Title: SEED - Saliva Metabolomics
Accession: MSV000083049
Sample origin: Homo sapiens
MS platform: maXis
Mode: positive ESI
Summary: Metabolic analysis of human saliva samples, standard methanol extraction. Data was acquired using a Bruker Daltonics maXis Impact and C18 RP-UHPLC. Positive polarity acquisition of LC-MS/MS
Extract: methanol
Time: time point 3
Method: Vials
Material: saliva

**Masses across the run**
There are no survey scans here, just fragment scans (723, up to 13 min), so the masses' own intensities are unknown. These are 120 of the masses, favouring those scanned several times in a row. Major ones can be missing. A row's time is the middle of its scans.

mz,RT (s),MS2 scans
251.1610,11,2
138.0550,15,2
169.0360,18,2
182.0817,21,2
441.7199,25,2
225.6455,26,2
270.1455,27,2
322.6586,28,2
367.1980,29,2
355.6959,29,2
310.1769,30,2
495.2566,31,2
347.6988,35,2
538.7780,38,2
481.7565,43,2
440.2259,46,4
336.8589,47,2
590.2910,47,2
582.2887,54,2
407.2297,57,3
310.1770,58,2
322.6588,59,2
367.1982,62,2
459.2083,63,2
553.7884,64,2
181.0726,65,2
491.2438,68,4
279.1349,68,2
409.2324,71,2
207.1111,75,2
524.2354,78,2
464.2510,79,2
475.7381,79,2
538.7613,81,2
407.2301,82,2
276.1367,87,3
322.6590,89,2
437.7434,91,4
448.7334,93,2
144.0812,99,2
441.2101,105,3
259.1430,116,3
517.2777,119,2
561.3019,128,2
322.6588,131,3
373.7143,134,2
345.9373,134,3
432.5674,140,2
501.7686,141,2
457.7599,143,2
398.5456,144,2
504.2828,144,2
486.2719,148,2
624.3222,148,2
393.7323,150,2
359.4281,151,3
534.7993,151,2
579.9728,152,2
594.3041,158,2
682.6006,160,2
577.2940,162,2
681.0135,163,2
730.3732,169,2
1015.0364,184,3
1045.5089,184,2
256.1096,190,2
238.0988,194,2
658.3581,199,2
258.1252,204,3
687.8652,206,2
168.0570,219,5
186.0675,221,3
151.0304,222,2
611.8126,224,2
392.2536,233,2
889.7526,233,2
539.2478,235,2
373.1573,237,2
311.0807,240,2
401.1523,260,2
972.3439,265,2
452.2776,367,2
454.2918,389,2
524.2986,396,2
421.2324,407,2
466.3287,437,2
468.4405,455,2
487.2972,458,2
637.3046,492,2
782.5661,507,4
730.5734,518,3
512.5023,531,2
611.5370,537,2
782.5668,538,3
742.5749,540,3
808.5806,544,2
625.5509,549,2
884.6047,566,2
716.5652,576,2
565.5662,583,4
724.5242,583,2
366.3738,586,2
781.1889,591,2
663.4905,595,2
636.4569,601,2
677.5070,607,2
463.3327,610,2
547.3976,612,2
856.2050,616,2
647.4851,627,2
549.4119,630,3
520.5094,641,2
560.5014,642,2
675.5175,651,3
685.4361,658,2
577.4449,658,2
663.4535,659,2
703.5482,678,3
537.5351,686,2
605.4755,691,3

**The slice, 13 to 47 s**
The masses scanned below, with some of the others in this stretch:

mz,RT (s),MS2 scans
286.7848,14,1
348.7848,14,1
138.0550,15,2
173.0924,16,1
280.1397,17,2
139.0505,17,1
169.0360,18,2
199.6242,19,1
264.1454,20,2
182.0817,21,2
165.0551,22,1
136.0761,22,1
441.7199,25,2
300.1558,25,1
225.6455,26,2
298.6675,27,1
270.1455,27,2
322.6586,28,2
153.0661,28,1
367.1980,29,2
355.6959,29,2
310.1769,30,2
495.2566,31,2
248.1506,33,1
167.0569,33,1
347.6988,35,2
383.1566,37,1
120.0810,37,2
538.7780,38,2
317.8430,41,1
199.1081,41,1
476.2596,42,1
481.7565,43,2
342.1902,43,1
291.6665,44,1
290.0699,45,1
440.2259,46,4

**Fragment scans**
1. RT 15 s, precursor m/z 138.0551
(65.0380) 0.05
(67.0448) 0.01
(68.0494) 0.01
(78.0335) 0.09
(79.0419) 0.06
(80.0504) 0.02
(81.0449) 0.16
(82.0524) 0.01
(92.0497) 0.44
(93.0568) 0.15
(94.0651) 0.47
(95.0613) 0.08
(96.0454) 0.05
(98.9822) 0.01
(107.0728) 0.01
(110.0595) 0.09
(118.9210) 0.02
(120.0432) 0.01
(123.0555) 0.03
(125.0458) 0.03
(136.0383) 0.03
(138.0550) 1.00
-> Ion formula C7H8NO2+; adduct and structure open. Confidence 1.00.
Annotated peaks: 65.0380 = C5H5+ (loss of C2H3NO2); 78.0335 = C5H4N+ (loss of C2H4O2); 80.0504 = C5H6N+ (loss of C2H2O2); 92.0497 = C6H6N+ (loss of CH2O2); 94.0651 = C6H8N+ (loss of CO2); 96.0454 = C5H6NO+ (loss of C2H2O); 110.0595 = C6H8NO+ (loss of CO); 138.0550 = C7H8NO2+ (precursor)

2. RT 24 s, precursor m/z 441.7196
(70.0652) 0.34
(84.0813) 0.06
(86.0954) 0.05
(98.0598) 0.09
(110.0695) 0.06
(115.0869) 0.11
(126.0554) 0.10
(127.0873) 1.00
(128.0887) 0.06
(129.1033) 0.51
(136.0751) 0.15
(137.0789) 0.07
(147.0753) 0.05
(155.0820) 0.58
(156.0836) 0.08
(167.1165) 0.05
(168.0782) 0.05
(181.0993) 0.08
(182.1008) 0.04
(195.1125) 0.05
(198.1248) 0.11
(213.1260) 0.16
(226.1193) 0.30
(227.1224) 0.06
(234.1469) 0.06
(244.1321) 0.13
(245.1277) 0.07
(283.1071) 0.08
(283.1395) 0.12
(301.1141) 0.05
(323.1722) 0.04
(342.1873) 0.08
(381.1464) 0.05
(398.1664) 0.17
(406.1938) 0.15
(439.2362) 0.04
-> Low-mass fragments fit 115.0869 C5H11N2O+, 84.0813 C5H10N+, 70.0652 C4H8N+. Possible markers: 70.0652 (proline immonium).

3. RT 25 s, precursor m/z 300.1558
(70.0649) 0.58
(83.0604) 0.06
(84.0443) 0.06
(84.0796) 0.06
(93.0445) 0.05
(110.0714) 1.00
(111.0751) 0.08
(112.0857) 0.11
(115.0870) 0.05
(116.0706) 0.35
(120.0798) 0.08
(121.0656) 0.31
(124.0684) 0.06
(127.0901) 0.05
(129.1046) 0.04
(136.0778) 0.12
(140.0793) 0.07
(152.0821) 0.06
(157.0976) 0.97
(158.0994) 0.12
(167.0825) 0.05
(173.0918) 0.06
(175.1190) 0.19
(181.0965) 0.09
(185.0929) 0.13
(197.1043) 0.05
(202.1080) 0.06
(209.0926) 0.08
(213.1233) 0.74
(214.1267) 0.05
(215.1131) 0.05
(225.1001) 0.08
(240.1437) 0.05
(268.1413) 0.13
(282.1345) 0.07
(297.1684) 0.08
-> Likely Ser-Pro-Pro, NC(CO)C(=O)N1CCCC1C(=O)N1CCCC1C(=O)O or a close isomer (C13H21N3O5, [M+H]+). Confidence 0.71.
Annotated peaks: 70.0649 = C4H8N+; 83.0604 = C4H7N2+; 84.0443 = C4H6NO+; 84.0796 = C5H10N+; 93.0445 = C5H5N2+; 110.0714 = C5H8N3+ (loss of C8H14O5); 112.0857 = C5H10N3+ (loss of C8H12O5); 115.0870 = C5H11N2O+ (loss of C8H11NO4); 116.0706 = C5H10NO2+ (loss of C8H12N2O3); 120.0798 = C8H10N+ (loss of C5H12N2O5); 121.0656 = C8H9O+ (loss of C5H13N3O4); 152.0821 = C7H10N3O+ (loss of C6H12O4); 157.0976 = C7H13N2O2+ (loss of C6H9NO3); 167.0825 = C8H11N2O2+ (loss of C5H11NO3); 173.0918 = C7H13N2O3+ (loss of C6H9NO2); 181.0965 = C9H13N2O2+ (loss of C4H9NO3); 185.0929 = C8H13N2O3+ (loss of C5H9NO2); 202.1080 = C9H16NO4+ (loss of C4H6N2O); 209.0926 = C10H13N2O3+ (loss of C3H9NO2); 213.1233 = C10H17N2O3+ (loss of C3H5NO2)

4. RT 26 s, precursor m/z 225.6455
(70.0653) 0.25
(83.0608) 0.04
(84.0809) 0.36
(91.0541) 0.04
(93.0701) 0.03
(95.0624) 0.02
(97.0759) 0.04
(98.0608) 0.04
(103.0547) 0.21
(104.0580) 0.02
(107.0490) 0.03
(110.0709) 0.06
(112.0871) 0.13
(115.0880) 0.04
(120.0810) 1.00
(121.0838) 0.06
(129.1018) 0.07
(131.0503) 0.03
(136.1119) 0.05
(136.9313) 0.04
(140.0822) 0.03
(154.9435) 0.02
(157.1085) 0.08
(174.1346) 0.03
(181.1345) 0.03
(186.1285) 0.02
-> Unknown.

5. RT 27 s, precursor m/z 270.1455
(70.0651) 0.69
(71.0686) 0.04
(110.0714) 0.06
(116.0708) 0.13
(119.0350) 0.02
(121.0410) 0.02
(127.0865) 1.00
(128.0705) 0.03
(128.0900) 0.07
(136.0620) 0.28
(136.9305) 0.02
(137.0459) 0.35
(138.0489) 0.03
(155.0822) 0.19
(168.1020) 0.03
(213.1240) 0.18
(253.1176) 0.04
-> Likely Gly-Pro-Pro, NCC(=O)N1CCCC1C(=O)N1CCCC1C(=O)O or a close isomer (C12H19N3O4, [M+H]+). Confidence 0.72.
Annotated peaks: 70.0651 = C4H8N+; 110.0714 = C5H8N3+ (loss of C7H12O4); 116.0708 = C5H10NO2+ (loss of C7H10N2O2); 127.0865 = C6H11N2O+ (loss of C6H9NO3); 136.0620 = C4H10NO4+ (loss of C8H10N2); 155.0822 = C7H11N2O2+ (loss of C5H9NO2); 213.1240 = C10H17N2O3+ (loss of C2H3NO); 253.1176 = C12H17N2O4+ (loss of NH3)

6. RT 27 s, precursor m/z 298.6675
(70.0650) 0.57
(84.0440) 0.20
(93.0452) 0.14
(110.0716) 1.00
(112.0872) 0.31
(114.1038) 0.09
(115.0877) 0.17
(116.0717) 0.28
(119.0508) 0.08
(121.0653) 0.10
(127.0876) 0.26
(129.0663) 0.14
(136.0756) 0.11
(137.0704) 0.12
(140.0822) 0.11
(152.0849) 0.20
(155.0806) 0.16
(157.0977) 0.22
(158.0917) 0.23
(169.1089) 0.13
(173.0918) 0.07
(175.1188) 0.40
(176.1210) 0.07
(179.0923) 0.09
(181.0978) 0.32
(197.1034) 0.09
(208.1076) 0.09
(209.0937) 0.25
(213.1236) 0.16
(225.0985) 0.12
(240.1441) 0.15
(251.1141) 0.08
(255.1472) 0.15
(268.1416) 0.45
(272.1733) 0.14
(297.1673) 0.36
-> Low-mass fragments fit 70.0650 C4H8N+. Possible markers: 70.0650 (proline immonium).

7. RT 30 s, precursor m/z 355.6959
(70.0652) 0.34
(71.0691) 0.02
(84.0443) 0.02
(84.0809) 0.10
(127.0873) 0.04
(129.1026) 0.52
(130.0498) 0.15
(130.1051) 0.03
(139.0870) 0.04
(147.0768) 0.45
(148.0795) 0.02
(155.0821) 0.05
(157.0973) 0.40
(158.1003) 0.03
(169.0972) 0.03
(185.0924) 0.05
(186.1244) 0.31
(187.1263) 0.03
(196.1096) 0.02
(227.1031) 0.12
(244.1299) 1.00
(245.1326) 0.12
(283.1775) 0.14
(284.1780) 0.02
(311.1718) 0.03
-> Low-mass fragments fit 84.0809 C5H10N+, 70.0652 C4H8N+. Possible markers: 70.0652 (proline immonium).

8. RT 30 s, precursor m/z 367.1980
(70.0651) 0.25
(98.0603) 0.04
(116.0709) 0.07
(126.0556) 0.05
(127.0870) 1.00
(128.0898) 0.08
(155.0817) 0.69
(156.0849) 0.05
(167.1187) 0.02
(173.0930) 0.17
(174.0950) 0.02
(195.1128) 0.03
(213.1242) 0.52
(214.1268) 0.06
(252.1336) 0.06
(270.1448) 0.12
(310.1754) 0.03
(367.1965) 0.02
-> [M+H]+ of C17H26N4O5; a weak lead is NCC(=O)N1CCCC1C(=O)N1CCCC1C(=O)N1CCCC1C(=O)O or something close to it. Confidence 0.65.
Annotated peaks: 70.0651 = C4H8N+; 116.0709 = C5H10NO2+; 126.0556 = C6H8NO2+; 127.0870 = C6H11N2O+; 155.0817 = C7H11N2O2+; 173.0930 = C7H13N2O3+ (loss of C10H14N2O2); 213.1242 = C10H17N2O3+ (loss of C7H10N2O2); 252.1336 = C12H18N3O3+ (loss of C5H9NO2); 270.1448 = C12H20N3O4+ (loss of C5H7NO); 367.1965 = C17H27N4O5+ (precursor)

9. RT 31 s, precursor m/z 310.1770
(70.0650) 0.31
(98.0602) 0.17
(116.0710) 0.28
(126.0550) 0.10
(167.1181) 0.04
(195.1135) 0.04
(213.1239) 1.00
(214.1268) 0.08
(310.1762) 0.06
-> Likely Pro-Pro-Pro, O=C(O)C1CCCN1C(=O)C1CCCN1C(=O)C1CCCN1 or a close isomer (C15H23N3O4, [M+H]+). Confidence 0.78.
Annotated peaks: 70.0650 = C4H8N+; 98.0602 = C5H8NO+; 116.0710 = C5H10NO2+ (loss of C10H14N2O2); 126.0550 = C6H8NO2+ (loss of C9H16N2O2); 213.1239 = C10H17N2O3+ (loss of C5H7NO); 310.1762 = C15H24N3O4+ (precursor)

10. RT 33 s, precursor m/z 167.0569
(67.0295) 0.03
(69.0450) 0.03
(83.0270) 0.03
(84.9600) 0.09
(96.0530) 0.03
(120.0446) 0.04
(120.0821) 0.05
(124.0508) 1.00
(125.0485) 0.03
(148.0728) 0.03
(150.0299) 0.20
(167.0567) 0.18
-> Ion C6H7N4O2+, likely [M+H]+ of C6H6N4O2; structure open. Confidence 0.97.
Annotated peaks: 124.0508 = C5H6N3O+ (loss of HNCO); 150.0299 = C6H4N3O2+ (loss of NH3); 167.0567 = C6H7N4O2+ (precursor)
Possible structures for C6H6N4O2 [M+H]+ (probability): 7-methylxanthine, Cn1cnc2nc(O)nc(O)c21 0.47; 3-Methylxanthine, Cn1c(=O)[nH]c(=O)c2[nH]cnc21 0.07; 9-Methylxanthine, Cn1cnc2c(=O)[nH]c(=O)[nH]c21 0.04; something else 0.42

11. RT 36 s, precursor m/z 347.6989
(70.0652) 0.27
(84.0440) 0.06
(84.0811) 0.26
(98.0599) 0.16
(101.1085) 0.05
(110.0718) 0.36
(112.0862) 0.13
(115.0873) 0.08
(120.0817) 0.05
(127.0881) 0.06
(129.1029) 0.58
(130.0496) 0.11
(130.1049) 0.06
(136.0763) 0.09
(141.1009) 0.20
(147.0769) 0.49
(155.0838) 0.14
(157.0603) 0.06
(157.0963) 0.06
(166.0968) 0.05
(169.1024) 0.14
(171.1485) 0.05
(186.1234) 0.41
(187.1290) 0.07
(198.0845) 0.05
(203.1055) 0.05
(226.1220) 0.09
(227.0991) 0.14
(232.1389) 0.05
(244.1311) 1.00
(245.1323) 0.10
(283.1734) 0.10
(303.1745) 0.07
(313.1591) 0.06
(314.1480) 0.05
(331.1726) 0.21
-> Low-mass fragments fit 127.0881 C6H11N2O+, 120.0817 C8H10N+, 115.0873 C5H11N2O+, 101.1085 C5H13N2+, 84.0811 C5H10N+, 70.0652 C4H8N+. Possible markers: 84.0811 (lysine or pipecolate immonium), 70.0652 (proline immonium).

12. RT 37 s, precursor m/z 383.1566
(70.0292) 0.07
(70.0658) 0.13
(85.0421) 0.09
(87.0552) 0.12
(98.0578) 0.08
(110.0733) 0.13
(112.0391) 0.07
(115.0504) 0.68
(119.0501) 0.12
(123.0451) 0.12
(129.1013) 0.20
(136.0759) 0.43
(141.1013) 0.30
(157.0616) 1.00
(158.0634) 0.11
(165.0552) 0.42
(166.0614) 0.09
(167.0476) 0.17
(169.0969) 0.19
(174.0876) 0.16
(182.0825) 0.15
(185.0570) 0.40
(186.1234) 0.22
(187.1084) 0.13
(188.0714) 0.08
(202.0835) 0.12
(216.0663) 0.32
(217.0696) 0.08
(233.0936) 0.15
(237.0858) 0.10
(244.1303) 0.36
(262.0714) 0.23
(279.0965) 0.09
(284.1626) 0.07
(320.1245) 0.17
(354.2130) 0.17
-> [M+H]+ of C16H22N4O7; a weak lead is Ser-Asn-Tyr, NC(=O)CC(NC(=O)C(N)CO)C(=O)NC(Cc1ccc(O)cc1)C(=O)O or something close to it. Confidence 0.67. Class: Polypeptides.
Annotated peaks: 70.0292 = C3H4NO+; 70.0658 = C4H8N+; 87.0552 = C3H7N2O+; 112.0391 = C5H6NO2+; 115.0504 = C4H7N2O2+; 119.0501 = C8H7O+; 123.0451 = C7H7O2+; 129.1013 = C6H13N2O+; 136.0759 = C8H10NO+; 141.1013 = C7H13N2O+; 157.0616 = C6H9N2O3+; 165.0552 = C9H9O3+; 169.0969 = C8H13N2O2+; 174.0876 = C6H12N3O3+; 182.0825 = C9H12NO3+; 185.0570 = C7H9N2O4+ (loss of C9H14N2O3); 186.1234 = C8H16N3O2+ (loss of C8H7NO5); 187.1084 = C8H15N2O3+ (loss of C8H8N2O4); 188.0714 = C11H10NO2+ (loss of C5H13N3O5); 202.0835 = C7H12N3O4+ (loss of C9H11NO3); 216.0663 = C12H10NO3+ (loss of C4H13N3O4); 233.0936 = C12H13N2O3+ (loss of C4H10N2O4); 237.0858 = C11H13N2O4+ (loss of C5H10N2O3); 244.1303 = C10H18N3O4+ (loss of C6H5NO3); 262.0714 = C13H12NO5+ (loss of C3H11N3O2); 284.1626 = C13H22N3O4+ (loss of C3HNO3); 320.1245 = C15H18N3O5+ (loss of CH5NO2)

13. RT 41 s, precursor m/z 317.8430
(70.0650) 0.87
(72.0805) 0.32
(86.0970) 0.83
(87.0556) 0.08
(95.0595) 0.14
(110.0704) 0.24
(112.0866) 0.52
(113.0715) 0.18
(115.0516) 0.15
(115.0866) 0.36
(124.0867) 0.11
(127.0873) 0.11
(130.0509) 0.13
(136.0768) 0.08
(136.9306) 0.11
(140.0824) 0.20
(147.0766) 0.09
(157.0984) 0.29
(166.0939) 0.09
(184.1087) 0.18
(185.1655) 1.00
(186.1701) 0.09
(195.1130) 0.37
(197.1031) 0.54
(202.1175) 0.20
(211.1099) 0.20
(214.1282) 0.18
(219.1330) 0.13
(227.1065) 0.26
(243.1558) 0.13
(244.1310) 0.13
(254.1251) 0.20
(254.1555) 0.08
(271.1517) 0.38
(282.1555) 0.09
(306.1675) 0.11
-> Low-mass fragments fit 115.0866 C5H11N2O+, 113.0715 C5H9N2O+, 87.0556 C3H7N2O+, 86.0970 C5H12N+, 72.0805 C4H10N+, 70.0650 C4H8N+. Possible markers: 86.0970 (leucine or isoleucine immonium), 70.0650 (proline immonium).

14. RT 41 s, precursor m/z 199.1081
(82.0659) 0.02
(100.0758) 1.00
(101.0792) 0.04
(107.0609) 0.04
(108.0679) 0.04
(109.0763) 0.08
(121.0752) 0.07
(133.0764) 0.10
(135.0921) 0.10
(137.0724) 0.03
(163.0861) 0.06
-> Ion C9H15N2O3+, likely [M+H]+ of C9H14N2O3; structure open. Confidence 0.79.
Annotated peaks: 100.0758 = C5H10NO+ (loss of C4H5NO2); 109.0763 = C6H9N2+ (loss of C3H6O3); 121.0752 = C7H9N2+ (loss of C2H6O3); 133.0764 = C8H9N2+; 135.0921 = C8H11N2+ (loss of CH2O2 + H2O); 163.0861 = C9H11N2O+ (loss of 2 H2O)

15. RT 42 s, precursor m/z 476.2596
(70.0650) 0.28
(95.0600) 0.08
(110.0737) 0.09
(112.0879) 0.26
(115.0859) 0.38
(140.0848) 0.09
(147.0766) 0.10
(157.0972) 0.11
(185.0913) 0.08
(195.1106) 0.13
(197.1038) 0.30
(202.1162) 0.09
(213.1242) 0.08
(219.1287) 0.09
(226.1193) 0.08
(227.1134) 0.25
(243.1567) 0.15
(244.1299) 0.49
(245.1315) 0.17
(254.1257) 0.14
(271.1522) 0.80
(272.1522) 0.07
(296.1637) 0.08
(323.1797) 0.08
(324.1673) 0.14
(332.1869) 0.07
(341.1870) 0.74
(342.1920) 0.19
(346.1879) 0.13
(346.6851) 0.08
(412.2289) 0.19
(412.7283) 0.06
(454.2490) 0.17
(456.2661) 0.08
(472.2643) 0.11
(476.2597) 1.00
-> Low-mass fragments fit 115.0859 C5H11N2O+, 70.0650 C4H8N+. Possible markers: 70.0650 (proline immonium).

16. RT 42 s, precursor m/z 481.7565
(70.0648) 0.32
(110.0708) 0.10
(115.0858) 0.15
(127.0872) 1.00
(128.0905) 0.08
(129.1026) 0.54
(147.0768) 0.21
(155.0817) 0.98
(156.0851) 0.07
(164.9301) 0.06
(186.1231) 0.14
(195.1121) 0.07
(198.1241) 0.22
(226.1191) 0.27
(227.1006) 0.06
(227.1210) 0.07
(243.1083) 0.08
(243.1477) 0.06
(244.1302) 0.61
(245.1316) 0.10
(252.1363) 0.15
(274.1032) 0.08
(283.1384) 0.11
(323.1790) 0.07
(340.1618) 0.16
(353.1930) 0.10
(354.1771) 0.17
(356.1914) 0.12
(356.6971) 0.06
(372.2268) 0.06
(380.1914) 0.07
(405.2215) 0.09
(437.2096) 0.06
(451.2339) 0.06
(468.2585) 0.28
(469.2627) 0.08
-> Low-mass fragments fit 115.0858 C5H11N2O+, 70.0648 C4H8N+. Possible markers: 70.0648 (proline immonium).

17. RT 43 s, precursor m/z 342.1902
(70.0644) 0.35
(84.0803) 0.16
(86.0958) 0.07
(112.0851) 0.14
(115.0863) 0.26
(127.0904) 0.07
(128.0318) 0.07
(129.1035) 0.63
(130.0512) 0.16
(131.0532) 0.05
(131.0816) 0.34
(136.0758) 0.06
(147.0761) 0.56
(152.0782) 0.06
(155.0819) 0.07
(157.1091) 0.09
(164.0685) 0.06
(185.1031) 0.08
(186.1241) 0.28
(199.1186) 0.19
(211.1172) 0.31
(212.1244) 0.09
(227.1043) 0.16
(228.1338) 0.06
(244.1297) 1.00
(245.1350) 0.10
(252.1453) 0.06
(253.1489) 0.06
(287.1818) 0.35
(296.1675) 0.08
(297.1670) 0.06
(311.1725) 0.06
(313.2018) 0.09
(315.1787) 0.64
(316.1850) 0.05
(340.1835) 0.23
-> Neutral losses: HCN to 315.1787. Low-mass fragments fit 129.1035 C6H13N2O+, 115.0863 C5H11N2O+, 86.0958 C5H12N+, 84.0803 C5H10N+, 70.0644 C4H8N+. Possible markers: 84.0803 (lysine or pipecolate immonium), 70.0644 (proline immonium).

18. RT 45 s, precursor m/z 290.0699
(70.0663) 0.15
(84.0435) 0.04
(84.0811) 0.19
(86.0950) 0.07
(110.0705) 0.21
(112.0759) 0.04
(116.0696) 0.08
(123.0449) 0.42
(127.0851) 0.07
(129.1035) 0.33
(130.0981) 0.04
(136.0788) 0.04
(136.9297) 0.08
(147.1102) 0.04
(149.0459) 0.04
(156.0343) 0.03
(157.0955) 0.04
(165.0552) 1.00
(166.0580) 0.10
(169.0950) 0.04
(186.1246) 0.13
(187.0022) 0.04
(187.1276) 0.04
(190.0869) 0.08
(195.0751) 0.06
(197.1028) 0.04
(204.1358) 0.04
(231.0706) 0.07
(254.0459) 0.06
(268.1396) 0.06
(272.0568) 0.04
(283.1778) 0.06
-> Low-mass fragments fit 116.0696 C5H10NO2+, 86.0950 C5H12N+, 84.0811 C5H10N+, 70.0663 C4H8N+. Possible markers: 84.0811 (lysine or pipecolate immonium).

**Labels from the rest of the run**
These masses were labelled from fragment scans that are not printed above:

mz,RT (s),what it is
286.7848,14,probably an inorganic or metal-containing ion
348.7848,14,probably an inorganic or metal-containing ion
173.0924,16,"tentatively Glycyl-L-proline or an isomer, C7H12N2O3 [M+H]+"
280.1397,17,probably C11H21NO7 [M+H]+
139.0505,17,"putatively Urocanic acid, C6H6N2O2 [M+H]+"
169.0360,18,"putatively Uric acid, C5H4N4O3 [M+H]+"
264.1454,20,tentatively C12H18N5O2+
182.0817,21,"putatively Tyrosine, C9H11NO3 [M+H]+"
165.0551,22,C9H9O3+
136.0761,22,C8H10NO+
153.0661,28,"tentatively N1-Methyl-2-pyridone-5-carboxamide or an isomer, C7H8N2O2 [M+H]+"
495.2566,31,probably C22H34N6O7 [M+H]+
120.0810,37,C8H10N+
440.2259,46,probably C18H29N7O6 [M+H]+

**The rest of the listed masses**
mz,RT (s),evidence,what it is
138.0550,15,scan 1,C7H8NO2+
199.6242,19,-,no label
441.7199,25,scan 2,no label
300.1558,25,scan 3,"likely Ser-Pro-Pro or an isomer, C13H21N3O5 [M+H]+"
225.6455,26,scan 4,no label
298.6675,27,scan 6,no label
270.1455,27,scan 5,"likely Gly-Pro-Pro or an isomer, C12H19N3O4 [M+H]+"
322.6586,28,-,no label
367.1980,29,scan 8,"tentatively NCC(=O)N1CCCC1C(=O)N1CCCC1C(=O)N1CCCC1C(=O)O or an isomer, C17H26N4O5 [M+H]+"
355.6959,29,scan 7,no label
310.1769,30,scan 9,"likely Pro-Pro-Pro or an isomer, C15H23N3O4 [M+H]+"
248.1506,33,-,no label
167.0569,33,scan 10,probably C6H6N4O2 [M+H]+
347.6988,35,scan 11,no label
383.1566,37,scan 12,"tentatively Ser-Asn-Tyr or an isomer, C16H22N4O7 [M+H]+"
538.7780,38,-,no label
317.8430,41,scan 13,no label
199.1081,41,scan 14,probably C9H14N2O3 [M+H]+
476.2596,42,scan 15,no label
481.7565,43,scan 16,no label
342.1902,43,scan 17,no label
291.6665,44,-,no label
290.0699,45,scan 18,no label